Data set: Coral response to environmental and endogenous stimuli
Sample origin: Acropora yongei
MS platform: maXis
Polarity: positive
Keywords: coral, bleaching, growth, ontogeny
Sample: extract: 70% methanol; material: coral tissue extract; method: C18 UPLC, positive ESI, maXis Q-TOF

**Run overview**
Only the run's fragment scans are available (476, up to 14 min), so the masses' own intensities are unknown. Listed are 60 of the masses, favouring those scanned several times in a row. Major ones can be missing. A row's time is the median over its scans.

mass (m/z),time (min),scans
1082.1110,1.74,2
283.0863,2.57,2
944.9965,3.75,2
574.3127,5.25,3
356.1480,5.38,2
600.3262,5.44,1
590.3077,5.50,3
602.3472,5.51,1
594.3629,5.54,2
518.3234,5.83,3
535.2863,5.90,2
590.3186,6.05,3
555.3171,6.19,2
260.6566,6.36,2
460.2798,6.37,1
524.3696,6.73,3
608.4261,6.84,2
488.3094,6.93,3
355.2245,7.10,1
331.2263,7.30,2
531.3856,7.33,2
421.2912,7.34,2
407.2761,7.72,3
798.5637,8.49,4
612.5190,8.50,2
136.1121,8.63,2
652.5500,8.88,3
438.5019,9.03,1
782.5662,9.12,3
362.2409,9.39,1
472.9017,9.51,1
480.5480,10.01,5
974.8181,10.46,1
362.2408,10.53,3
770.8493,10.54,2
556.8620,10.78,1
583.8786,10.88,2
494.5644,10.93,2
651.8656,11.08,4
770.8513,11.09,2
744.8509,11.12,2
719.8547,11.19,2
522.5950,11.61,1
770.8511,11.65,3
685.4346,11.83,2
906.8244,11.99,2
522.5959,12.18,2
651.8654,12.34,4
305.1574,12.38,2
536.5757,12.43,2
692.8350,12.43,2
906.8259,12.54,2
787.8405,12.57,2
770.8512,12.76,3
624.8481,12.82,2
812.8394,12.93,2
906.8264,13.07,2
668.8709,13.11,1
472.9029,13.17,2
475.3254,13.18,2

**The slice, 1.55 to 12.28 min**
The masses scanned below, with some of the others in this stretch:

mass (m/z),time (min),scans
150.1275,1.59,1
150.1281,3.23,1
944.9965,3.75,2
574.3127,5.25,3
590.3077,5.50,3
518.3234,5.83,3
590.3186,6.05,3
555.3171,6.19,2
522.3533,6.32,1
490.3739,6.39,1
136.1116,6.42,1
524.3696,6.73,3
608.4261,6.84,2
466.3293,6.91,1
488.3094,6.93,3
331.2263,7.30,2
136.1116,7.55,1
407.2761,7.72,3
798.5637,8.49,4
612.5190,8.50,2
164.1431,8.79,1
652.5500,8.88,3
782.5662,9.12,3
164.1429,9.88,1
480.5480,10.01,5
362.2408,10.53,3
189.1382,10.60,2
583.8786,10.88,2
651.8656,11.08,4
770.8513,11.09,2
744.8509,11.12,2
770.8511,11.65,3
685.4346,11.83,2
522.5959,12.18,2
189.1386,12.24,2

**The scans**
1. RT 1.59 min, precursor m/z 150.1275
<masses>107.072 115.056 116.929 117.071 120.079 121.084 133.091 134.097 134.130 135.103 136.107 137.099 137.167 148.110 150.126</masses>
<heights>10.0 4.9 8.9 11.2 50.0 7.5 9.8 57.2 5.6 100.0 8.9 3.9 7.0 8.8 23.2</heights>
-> Ion formula C10H16N+; adduct and structure open. Confidence 1.00. Likely class: Pyridines and derivatives.
Assigned peaks:
  150.126 = C10H16N+ (precursor)
  134.097 = C9H12N+
  120.079 = C8H10N+

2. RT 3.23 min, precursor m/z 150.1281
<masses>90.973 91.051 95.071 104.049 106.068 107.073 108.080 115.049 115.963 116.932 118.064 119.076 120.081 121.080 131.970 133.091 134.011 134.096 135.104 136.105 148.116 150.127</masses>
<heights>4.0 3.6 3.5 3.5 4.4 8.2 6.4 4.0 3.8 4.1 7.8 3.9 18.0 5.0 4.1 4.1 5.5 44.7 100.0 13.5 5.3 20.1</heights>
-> Ion formula C10H16N+; adduct and structure open. Confidence 1.00. Likely class: Pyridines and derivatives.
Assigned peaks:
  150.127 = C10H16N+ (precursor)
  134.096 = C9H12N+
  120.081 = C8H10N+
  108.080 = C7H10N+

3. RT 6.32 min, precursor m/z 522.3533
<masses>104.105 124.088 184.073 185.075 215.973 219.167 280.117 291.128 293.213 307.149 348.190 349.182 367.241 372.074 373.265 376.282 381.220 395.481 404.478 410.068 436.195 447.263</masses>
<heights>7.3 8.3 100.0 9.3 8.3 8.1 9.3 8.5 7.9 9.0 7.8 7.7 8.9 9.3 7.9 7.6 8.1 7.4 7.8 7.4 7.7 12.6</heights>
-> Ion formula C26H53NO7P+; adduct and structure open. Confidence 0.92. Likely class: Glycerophospholipids.
Assigned peaks:
  348.190 = C16H31NO5P+
  104.105 = C5H14NO+

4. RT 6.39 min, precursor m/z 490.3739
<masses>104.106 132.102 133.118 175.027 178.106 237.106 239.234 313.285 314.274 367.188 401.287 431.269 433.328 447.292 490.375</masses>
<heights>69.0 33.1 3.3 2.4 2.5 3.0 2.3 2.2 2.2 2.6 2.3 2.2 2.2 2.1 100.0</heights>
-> Ion formula C26H52NO7+; adduct and structure open. Confidence 1.00.
Ranked candidates for C26H51NO7 [M+H]+:
  LDGCC 16:0, CCCCCCCCCCCCCCCC(=O)OCC(O)COC(OCC[N+](C)(C)C)C(=O)[O-], p=0.24
  none of these, p=0.76
Assigned peaks:
  490.375 = C26H52NO7+ (precursor)
  132.102 = C6H14NO2+
  104.106 = C5H14NO+

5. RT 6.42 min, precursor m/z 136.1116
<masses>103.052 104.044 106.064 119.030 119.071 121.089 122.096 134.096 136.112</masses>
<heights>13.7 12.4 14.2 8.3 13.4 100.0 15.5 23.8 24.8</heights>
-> Ion formula C9H14N+; adduct and structure open. Confidence 1.00.
Assigned peaks:
  136.112 = C9H14N+ (precursor)
  122.096 = C8H12N+
  106.064 = C7H8N+

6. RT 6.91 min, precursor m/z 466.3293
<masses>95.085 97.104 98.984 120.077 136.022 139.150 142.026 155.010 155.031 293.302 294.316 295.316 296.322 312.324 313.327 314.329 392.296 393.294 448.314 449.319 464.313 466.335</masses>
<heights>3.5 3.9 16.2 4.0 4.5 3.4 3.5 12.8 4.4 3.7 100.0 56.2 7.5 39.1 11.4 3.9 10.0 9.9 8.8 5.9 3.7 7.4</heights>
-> Likely formula C23H48NO6P ([M+H]+, ion C23H49NO6P+). Confidence 0.94. Likely class: Glycerophospholipids.
Ranked candidates for C23H48NO6P [M+H]+:
  CCCCCCCCC=CCCCCCCCCNCCOP(=O)(O)OCC(O)CO (in silico), p=0.09
  none of these, p=0.91
Assigned peaks:
  448.314 = C23H47NO5P+
  392.296 = C20H43NO4P+
  312.324 = C20H42NO+
  294.316 = C20H40N+
  155.010 = C3H8O5P+
  98.984 = H4O4P+

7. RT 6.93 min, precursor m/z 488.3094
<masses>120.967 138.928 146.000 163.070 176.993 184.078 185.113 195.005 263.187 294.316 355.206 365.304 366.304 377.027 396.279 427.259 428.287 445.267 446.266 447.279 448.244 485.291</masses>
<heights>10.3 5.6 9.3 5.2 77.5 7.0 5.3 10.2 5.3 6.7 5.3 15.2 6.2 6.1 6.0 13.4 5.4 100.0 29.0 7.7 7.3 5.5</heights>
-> Comes out with scan 6, and together they fit one molecule, C23H48NO6P, as [M+H]+ there and [M+Na]+ here. Tentatively the lipid LPE O-18:1 (C23H48NO6P, [M+Na]+). Confidence 0.67.
Assigned peaks:
  446.266 = C20H42NNaO6P+
  445.267 = C21H43NaO6P+
  428.287 = C21H44NNaO4P+
  427.259 = C21H41NaO5P+
  366.304 = C22H40NO3+
  365.304 = C21H42NaO3+
  294.316 = C20H40N+
  185.113 = C8H18NaO3+
  146.000 = C4H5NO3P+
  120.967 = C2H2O4P+

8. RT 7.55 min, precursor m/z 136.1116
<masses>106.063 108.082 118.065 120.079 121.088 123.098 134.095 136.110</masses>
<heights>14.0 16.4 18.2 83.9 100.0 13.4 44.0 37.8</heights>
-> Ion formula C9H14N+; adduct and structure open. Confidence 1.00.
Assigned peaks:
  120.079 = C8H10N+
  108.082 = C7H10N+

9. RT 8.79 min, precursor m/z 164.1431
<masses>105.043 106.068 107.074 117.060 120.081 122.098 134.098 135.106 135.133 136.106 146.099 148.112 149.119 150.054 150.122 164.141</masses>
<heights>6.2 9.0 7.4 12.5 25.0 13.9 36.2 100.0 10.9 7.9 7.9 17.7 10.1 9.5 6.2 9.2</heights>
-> Likely formula C11H17N ([M+H]+, ion C11H18N+). Confidence 0.94.
Assigned peaks:
  164.141 = C11H18N+ (precursor)
  148.112 = C10H14N+
  134.098 = C9H12N+
  122.098 = C8H12N+
  120.081 = C8H10N+

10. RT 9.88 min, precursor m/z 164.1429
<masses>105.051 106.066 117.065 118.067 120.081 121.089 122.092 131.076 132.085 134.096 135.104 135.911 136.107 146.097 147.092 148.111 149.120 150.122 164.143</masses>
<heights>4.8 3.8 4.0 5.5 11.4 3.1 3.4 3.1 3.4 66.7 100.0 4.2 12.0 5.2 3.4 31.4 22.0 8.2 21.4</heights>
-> Likely formula C11H17N ([M+H]+, ion C11H18N+). Confidence 0.98. Likely class: Pyridines and derivatives.
Assigned peaks:
  164.143 = C11H18N+ (precursor)
  148.111 = C10H14N+
  134.096 = C9H12N+
  120.081 = C8H10N+

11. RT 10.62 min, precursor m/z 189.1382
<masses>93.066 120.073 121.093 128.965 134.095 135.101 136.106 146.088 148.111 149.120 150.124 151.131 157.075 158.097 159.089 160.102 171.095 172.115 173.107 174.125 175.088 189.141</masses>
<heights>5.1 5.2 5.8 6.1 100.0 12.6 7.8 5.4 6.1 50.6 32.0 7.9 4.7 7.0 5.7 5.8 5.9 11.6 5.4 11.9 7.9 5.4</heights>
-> Ion formula C12H17N2+; adduct and structure open. Confidence 0.99.
Assigned peaks:
  173.107 = C11H13N2+
  158.097 = C11H12N+
  148.111 = C10H14N+
  134.095 = C9H12N+

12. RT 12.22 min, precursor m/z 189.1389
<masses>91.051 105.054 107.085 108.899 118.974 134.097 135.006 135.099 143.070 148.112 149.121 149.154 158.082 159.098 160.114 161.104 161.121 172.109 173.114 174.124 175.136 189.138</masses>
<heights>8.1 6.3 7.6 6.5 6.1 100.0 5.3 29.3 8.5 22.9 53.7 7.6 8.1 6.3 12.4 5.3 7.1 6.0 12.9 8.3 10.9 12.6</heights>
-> Ion formula C12H17N2+; adduct and structure open. Confidence 0.99.
Assigned peaks:
  189.138 = C12H17N2+ (precursor)
  148.112 = C10H14N+
  134.097 = C9H12N+
  107.085 = C8H11+

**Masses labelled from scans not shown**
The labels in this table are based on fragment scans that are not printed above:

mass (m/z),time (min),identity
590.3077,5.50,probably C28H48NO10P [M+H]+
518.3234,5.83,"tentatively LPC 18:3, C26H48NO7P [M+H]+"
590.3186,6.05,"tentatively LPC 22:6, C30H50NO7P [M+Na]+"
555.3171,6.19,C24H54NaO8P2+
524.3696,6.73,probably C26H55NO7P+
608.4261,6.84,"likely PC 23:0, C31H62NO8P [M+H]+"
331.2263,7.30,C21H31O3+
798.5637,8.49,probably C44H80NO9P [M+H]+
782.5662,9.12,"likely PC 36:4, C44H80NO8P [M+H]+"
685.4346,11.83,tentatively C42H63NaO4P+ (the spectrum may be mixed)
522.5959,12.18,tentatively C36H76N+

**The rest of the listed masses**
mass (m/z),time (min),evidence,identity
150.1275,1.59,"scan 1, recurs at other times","C10H16N+ (perhaps background, or a peak's tail)"
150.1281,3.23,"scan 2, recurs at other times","C10H16N+ (perhaps background, or a peak's tail)"
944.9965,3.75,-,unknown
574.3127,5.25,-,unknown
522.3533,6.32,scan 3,C26H53NO7P+
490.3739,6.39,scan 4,C26H52NO7+
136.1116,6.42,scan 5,C9H14N+
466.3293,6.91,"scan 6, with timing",probably [M+H]+ of the molecule that gives 488.3094 (tentatively LPE O-18:1)
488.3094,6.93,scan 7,"tentatively LPE O-18:1, C23H48NO6P [M+Na]+"
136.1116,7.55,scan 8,C9H14N+
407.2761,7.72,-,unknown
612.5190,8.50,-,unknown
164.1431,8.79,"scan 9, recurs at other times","probably C11H17N [M+H]+ (perhaps background, or a peak's tail)"
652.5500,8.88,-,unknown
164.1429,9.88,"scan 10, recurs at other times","probably C11H17N [M+H]+ (perhaps background, or a peak's tail)"
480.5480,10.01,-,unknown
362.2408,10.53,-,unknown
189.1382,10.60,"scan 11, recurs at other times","C12H17N2+ (perhaps background, or a peak's tail)"
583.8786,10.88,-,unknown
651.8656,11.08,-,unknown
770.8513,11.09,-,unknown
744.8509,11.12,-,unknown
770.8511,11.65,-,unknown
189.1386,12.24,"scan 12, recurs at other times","C12H17N2+ (perhaps background, or a peak's tail)"

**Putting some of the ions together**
- At 6.93 min, 2 masses probably come from one molecule, tentatively LPE O-18:1 (C23H48NO6P): 488.3094 [M+Na]+ and 466.3293 [M+H]+.